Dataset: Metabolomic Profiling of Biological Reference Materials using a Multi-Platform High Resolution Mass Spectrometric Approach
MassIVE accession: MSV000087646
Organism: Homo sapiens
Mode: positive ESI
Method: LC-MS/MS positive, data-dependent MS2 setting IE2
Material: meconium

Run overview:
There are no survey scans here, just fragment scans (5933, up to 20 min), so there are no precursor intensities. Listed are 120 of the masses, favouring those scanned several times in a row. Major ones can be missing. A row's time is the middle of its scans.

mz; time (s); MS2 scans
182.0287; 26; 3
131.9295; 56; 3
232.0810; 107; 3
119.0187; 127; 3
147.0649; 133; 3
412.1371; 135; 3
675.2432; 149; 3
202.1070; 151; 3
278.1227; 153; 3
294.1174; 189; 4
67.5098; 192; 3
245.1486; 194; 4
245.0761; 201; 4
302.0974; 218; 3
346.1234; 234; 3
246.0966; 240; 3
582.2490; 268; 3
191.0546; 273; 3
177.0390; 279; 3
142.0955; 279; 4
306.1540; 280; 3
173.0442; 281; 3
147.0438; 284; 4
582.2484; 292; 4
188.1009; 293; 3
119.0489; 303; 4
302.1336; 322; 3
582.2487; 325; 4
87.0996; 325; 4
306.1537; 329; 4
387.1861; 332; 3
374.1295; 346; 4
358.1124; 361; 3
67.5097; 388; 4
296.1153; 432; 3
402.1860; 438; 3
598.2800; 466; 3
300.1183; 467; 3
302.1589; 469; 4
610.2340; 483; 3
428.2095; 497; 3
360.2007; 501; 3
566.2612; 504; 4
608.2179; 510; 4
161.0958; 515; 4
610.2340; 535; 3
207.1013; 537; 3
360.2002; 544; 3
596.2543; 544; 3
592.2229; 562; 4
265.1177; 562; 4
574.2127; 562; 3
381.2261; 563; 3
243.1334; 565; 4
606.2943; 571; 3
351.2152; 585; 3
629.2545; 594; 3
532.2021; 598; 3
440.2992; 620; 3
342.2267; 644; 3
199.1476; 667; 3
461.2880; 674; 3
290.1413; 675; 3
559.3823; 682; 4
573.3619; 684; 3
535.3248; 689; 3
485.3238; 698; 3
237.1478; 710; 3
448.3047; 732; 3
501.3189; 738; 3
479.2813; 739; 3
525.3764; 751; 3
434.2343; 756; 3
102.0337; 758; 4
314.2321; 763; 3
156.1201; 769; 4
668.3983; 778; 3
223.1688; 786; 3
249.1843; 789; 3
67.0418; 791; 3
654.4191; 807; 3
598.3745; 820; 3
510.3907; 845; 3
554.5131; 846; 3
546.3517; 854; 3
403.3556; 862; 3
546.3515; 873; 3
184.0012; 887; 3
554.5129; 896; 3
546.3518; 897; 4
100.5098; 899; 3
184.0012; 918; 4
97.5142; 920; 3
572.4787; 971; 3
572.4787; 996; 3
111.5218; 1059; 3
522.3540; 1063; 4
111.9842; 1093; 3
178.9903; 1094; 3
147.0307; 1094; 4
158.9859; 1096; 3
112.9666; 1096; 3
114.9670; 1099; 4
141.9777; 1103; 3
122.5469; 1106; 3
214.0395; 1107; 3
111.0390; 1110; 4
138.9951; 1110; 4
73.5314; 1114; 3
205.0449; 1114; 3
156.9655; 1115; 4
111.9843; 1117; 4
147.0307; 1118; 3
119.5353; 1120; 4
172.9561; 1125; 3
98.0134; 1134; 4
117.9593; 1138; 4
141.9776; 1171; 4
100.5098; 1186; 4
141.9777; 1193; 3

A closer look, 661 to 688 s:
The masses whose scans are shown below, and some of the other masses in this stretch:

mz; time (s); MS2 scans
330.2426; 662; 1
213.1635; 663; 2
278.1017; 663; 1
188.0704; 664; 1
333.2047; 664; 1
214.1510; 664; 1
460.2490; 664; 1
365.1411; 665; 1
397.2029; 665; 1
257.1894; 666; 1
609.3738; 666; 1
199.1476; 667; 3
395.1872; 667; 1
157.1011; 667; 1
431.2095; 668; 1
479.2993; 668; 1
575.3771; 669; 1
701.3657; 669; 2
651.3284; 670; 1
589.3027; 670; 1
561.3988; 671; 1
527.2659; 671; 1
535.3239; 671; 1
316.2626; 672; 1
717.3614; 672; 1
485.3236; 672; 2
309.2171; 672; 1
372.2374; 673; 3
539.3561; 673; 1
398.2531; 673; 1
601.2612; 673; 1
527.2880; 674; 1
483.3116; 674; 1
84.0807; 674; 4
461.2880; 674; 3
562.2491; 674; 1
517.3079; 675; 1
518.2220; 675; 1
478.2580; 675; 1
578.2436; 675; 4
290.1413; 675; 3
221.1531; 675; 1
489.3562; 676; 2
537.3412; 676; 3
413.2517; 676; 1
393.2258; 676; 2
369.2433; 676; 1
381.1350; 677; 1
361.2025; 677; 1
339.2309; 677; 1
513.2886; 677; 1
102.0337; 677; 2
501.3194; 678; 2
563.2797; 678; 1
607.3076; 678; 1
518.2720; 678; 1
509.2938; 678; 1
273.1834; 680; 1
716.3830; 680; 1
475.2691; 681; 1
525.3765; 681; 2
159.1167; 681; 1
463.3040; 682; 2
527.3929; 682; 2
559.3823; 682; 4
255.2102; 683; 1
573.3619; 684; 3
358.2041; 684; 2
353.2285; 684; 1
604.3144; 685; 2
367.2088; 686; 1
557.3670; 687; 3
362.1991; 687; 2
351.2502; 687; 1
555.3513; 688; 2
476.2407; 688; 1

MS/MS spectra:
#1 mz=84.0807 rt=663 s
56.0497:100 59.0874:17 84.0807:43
Losses from the precursor: C2H4 to 56.0497. Tentative composition C5H10N+.

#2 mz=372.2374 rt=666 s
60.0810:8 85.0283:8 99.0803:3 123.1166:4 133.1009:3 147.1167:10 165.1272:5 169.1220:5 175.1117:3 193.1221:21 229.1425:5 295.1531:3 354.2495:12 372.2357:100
Assigned product ions: 193.1221 C12H17O2+, 147.1167 C11H15+, 85.0283 C4H5O2+. CAR 12:2;O2, C19H33NO6, [M+H]+; acylcarnitine by its class-specific fragments.

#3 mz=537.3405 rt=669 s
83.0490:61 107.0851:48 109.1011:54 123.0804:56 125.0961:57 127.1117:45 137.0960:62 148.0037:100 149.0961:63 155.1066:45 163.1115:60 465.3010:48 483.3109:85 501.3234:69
Peaks explained: 483.3109 C30H43O5+, 149.0961 C10H13O+. Ion C30H49O8+, likely [M+H]+ of C30H48O8; structure open.

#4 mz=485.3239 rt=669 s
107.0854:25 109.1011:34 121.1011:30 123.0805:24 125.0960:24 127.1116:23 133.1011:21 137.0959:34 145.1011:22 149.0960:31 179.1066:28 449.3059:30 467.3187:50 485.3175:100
Fragments with one fitting formula: 149.0960 C10H13O+, 137.0959 C9H13O+, 121.1011 C9H13+, 109.1011 C8H13+, 107.0854 C8H11+. No formula scored well. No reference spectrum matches.

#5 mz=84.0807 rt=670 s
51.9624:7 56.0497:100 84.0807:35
Losses from the precursor: C2H4 to 56.0497. Ion C5H10N+, likely [M+H]+ of C5H9N; structure open. A better scan would help confirm this.
Possible structures for C5H9N [M+H]+ (probability): 29% Pentanenitrile, CCCCC#N | 6% 2-Methylbutyronitrile, CCC(C)C#N | 4% 1-methyl-1-azaspiro[2.2]pentane, CN1CC12CC2 | 61% none of these

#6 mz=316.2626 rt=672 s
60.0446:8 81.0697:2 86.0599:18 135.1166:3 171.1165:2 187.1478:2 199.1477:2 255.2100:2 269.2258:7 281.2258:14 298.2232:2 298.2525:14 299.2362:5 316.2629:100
Fragments: 298.2525 C21H32N+, 281.2258 C21H29+, 86.0599 C4H8NO+, 60.0446 C2H6NO+. Ion C21H34NO+, likely [M+H]+ of C21H33NO; structure open.
Possible structures for C21H33NO [M+H]+ (probability): 18% CC12CCC(O)CC1=CCC1C2CCC2(C)C(C3CN3)CCC12 | 6% CC1NCC23CCC4C(CC=C5CC(O)CCC54C)C2CCC13 | 76% none of these

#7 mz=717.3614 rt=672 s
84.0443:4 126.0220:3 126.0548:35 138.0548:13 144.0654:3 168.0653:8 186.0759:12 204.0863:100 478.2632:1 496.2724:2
Fragments with one fitting formula: 168.0653 C8H10NO3+, 138.0548 C7H8NO2+, 126.0548 C6H8NO2+. Tentative formulas, best first: C34H57N2O12S+ 0.32. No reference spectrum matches.

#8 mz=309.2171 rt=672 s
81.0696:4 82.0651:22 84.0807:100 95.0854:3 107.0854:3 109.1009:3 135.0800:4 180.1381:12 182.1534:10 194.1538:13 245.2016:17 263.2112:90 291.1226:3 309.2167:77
Peaks explained: 263.2112 C16H27N2O+, 245.2016 C16H25N2+, 84.0807 C5H10N+, 82.0651 C5H8N+. C17H29N2O3+ fits the precursor's mass; [M+H]+ of C17H28N2O3. Structure not assigned.

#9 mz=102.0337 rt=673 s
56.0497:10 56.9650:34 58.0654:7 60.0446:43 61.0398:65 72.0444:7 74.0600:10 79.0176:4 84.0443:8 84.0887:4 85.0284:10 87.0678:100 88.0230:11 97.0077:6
No formula scored well. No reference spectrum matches.

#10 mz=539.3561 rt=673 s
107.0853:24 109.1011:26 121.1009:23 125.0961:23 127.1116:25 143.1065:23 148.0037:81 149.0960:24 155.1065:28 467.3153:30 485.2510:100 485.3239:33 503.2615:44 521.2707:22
Losses from the precursor: 3 H2O to 485.3239. Fragments with one fitting formula: 155.1065 C9H15O2+, 149.0960 C10H13O+, 127.1116 C8H15O+, 109.1011 C8H13+, 107.0853 C8H11+. No formula scored well. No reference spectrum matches.

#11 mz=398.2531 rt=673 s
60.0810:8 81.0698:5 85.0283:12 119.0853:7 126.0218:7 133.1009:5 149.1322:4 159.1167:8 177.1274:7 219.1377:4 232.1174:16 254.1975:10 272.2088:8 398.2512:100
Assigned ions: 232.1174 C10H18NO5+, 177.1274 C12H17O+, 159.1167 C12H15+, 119.0853 C9H11+, 85.0283 C4H5O2+, 60.0810 C3H10N+. Level 3: CAR 14:3;O2 | C21H35NO6 | [M+H]+.

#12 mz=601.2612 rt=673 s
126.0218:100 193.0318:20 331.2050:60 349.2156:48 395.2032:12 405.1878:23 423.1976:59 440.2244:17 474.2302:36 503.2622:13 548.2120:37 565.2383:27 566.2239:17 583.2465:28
Losses from the precursor: H2O + NH3 to 566.2239. No formula scored well. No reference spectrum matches.

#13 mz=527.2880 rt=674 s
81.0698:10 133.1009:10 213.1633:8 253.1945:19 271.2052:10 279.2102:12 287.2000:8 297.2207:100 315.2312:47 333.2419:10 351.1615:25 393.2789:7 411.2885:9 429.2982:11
Fragments with one fitting formula: 133.1009 C10H13+, 81.0698 C6H9+. Tentative formulas, best first: C25H43N4O6S+ 0.12. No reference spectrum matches.

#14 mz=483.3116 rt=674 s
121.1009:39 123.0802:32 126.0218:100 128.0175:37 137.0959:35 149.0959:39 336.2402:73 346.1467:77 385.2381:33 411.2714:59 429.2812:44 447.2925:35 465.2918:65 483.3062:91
Losses from the precursor: 3 H2O to 429.2812. Fragments with one fitting formula: 149.0959 C10H13O+, 137.0959 C9H13O+, 123.0802 C8H11O+, 121.1009 C9H13+. No formula scored well. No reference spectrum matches.

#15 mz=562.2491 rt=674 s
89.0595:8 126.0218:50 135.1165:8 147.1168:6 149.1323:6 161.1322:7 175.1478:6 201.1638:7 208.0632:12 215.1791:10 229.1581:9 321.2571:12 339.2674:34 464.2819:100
Fragment formulas: 464.2819 C26H42NO4S+, 339.2674 C24H35O+, 126.0218 C2H8NO3S+. Precursor ion composition C26H44NO8S2+; no structure assigned.

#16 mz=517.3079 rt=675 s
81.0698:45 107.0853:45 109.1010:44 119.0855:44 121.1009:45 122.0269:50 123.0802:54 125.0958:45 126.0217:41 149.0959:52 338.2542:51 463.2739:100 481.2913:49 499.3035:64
Fragments with one fitting formula: 149.0959 C10H13O+, 125.0958 C8H13O+, 123.0802 C8H11O+, 107.0853 C8H11+, 81.0698 C6H9+. No formula scored well. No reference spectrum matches.

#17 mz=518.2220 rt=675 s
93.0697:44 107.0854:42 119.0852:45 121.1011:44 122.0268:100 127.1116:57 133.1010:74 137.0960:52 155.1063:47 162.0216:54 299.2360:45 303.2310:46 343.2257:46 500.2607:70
Tentative composition C23H36NO12+. This spectrum alone may not be enough to confirm it.

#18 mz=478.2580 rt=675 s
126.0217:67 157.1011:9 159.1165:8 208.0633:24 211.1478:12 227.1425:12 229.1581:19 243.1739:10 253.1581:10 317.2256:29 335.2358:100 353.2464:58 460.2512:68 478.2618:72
Fragments with one fitting formula: 159.1165 C12H15+, 157.1011 C12H13+. No formula scored well. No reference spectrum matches.

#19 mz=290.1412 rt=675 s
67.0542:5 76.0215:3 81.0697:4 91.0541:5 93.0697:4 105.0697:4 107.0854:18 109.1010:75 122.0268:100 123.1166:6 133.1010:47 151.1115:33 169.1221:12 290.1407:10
Fragments: 151.1115 C10H15O+, 133.1010 C10H13+, 123.1166 C9H15+, 122.0268 C3H8NO2S+, 109.1010 C8H13+, 107.0854 C8H11+. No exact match. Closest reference: 3-hydroxydecanoyl cysteine, CCCCCCCC(O)CC(=O)NC(CS)C(=O)O ([M+H]+ 292.1577), shifted by -2.0157 (-H2). (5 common, 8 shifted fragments) So [M+H]+ of C13H23NO4S. Treat the relationship as a lead only.

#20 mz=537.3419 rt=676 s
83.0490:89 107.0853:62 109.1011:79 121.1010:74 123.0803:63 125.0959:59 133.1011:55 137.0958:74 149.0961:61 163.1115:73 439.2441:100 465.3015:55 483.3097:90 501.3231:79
Losses from the precursor: 3 H2O to 483.3097. Peaks explained: 483.3097 C30H43O5+, 137.0958 C9H13O+, 109.1011 C8H13+, 83.0490 C5H7O+. Composition C30H49O8+; not identified further.

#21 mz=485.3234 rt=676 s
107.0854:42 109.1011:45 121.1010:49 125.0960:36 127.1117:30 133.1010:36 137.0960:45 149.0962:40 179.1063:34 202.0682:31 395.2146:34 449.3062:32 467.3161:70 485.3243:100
Peaks explained: 467.3161 C30H43O4+, 137.0960 C9H13O+, 121.1010 C9H13+, 109.1011 C8H13+. Tentative composition C30H45O5+.

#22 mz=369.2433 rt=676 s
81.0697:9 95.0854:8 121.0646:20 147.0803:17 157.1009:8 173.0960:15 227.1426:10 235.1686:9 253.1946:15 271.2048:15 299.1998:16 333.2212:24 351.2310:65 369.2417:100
Fragments: 351.2310 C24H31O2+, 333.2212 C24H29O+, 147.0803 C10H11O+, 121.0646 C8H9O+. Tentative composition C24H33O3+.
Possible structures for C24H34O4 [M+H-H2O]+ (probability): 11% 12alpha-Hydroxy-3-oxochola-1,4-dien-24-oic Acid, CC(CCC(=O)O)C1CCC2C3CCC4=CC(=O)C=CC4(C)C3CC(O)C12C | 89% none of these

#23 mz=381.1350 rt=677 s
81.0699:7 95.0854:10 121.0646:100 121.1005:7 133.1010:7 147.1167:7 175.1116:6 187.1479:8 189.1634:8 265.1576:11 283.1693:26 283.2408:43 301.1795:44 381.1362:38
Losses from the precursor: SO3 to 301.1795. Fragments with one fitting formula: 147.1167 C11H15+, 133.1010 C10H13+, 121.1005 C9H13+, 121.0646 C8H9O+, 95.0854 C7H11+. No formula scored well. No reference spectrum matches.

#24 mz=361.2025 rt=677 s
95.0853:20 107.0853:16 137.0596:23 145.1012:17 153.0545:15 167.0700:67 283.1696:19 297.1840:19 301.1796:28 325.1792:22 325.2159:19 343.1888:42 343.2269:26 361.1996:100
Fragments with one fitting formula: 153.0545 C8H9O3+, 145.1012 C11H13+, 107.0853 C8H11+, 95.0853 C7H11+. No formula scored well. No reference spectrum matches.

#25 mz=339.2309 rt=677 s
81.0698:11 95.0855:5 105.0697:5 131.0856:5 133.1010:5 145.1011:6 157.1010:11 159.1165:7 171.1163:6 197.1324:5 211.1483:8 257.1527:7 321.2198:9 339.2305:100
Assigned product ions: 321.2198 C23H29O+, 257.1527 C17H21O2+, 211.1483 C16H19+, 159.1165 C12H15+, 157.1010 C12H13+, 81.0698 C6H9+. Composition C23H31O2+; not identified further.
Possible structures for C23H34O4 [M+H-2H2O]+ (probability): 13% Calcitroate, C=C1C(=CC=C2CCCC3(C)C2CCC3C(C)CC(=O)O)CC(O)CC1O | 8% CC(CC(=O)O)C1CCC2C3C(=O)CC4CC(=O)CCC4(C)C3CCC12C | 79% none of these

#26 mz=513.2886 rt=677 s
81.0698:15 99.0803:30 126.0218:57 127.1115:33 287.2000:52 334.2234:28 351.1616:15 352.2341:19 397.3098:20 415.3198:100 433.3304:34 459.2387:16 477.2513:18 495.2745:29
Fragments with one fitting formula: 127.1115 C8H15O+, 99.0803 C6H11O+, 81.0698 C6H9+. Tentative formulas, best first: C28H41N4O3S+ 0.30. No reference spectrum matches.

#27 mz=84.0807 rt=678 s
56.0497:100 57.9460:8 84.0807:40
Losses from the precursor: C2H4 to 56.0497. Composition C5H10N+; not identified further. A better scan would help confirm this.

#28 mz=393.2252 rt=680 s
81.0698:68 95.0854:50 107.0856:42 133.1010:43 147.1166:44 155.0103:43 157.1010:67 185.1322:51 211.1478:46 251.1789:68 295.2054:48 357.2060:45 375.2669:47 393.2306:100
Assigned ions: 251.1789 C19H23+, 157.1010 C12H13+, 81.0698 C6H9+. Ion C22H33O6+, likely [M+H]+ of C22H32O6; structure open.

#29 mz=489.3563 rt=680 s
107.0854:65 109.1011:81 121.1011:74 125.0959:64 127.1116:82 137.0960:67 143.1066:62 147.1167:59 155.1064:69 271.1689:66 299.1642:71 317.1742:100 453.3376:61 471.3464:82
Fragment formulas: 317.1742 C19H25O4+, 127.1116 C8H15O+. Composition C30H49O5+; not identified further. Likely class: Prenol lipids.

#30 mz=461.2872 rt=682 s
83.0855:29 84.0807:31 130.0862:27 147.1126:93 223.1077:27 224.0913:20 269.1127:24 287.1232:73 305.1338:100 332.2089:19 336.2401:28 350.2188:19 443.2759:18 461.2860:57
Losses from the precursor: H2O to 443.2759. Fragments with one fitting formula: 147.1126 C6H15N2O2+, 130.0862 C6H12NO2+, 84.0807 C5H10N+, 83.0855 C6H11+. Possible markers: 84.0807 (lysine or pipecolate immonium). No formula scored well. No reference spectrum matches.

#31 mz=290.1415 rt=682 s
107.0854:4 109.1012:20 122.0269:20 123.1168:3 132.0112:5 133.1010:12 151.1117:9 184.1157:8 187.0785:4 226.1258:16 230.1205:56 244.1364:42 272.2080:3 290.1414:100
Peaks explained: 244.1364 C12H22NO2S+, 230.1205 C11H20NO2S+, 109.1012 C8H13+. Tentative composition C13H24NO4S+.

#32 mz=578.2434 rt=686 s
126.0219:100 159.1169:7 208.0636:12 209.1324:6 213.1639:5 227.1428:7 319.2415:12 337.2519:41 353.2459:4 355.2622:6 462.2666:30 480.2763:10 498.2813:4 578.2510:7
Fragments: 337.2519 C24H33O+, 319.2415 C24H31+, 208.0636 C7H14NO4S+, 126.0219 C2H8NO3S+. Composition C26H44NO9S2+; not identified further. Likely class: Steroids and steroid derivatives.

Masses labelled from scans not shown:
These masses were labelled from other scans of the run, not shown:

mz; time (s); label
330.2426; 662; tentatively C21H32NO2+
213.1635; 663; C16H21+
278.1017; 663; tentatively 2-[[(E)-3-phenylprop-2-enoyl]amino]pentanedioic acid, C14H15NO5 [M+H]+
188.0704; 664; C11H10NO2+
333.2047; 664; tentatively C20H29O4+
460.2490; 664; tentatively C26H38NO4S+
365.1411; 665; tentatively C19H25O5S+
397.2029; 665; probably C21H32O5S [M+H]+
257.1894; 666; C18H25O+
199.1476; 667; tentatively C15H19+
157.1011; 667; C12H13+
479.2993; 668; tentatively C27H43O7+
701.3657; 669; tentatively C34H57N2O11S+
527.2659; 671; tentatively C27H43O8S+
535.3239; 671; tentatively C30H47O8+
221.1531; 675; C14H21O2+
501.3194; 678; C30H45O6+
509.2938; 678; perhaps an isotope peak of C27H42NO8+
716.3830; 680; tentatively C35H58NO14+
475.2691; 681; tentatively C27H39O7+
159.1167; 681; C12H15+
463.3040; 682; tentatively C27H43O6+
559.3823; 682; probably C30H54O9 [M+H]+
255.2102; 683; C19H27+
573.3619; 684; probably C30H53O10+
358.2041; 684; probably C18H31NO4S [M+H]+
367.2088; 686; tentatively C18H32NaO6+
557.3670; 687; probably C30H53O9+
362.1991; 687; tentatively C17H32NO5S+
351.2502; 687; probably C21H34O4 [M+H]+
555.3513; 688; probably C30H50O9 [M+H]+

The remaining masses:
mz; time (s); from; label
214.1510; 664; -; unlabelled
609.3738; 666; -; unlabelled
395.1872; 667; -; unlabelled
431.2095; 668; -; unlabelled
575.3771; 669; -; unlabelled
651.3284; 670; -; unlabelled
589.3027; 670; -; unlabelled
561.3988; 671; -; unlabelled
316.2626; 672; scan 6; probably C21H33NO [M+H]+
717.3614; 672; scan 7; unlabelled
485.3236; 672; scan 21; tentatively C30H45O5+
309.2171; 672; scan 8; probably C17H28N2O3 [M+H]+
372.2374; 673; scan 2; CAR 12:2;O2, C19H33NO6 [M+H]+
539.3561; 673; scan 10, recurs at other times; unlabelled (perhaps background, or a peak's tail)
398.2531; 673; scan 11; CAR 14:3;O2, C21H35NO6 [M+H]+
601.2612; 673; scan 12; unlabelled
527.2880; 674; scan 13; unlabelled
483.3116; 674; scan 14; unlabelled
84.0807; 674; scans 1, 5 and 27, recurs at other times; probably C5H9N [M+H]+ (perhaps background, or a peak's tail)
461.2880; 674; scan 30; unlabelled
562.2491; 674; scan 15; C26H44NO8S2+
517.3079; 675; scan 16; unlabelled
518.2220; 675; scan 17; tentatively C23H36NO12+
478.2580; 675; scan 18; unlabelled
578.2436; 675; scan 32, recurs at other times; C26H44NO9S2+ (perhaps background, or a peak's tail)
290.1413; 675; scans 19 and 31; probably C13H23NO4S [M+H]+
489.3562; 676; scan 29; C30H49O5+
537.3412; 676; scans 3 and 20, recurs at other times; probably C30H48O8 [M+H]+ (perhaps background, or a peak's tail)
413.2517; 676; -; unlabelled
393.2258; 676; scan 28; probably C22H32O6 [M+H]+
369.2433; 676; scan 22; tentatively C24H33O3+
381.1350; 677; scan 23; unlabelled
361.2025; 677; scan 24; unlabelled
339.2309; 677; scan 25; C23H31O2+
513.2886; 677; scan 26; unlabelled
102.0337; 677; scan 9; unlabelled
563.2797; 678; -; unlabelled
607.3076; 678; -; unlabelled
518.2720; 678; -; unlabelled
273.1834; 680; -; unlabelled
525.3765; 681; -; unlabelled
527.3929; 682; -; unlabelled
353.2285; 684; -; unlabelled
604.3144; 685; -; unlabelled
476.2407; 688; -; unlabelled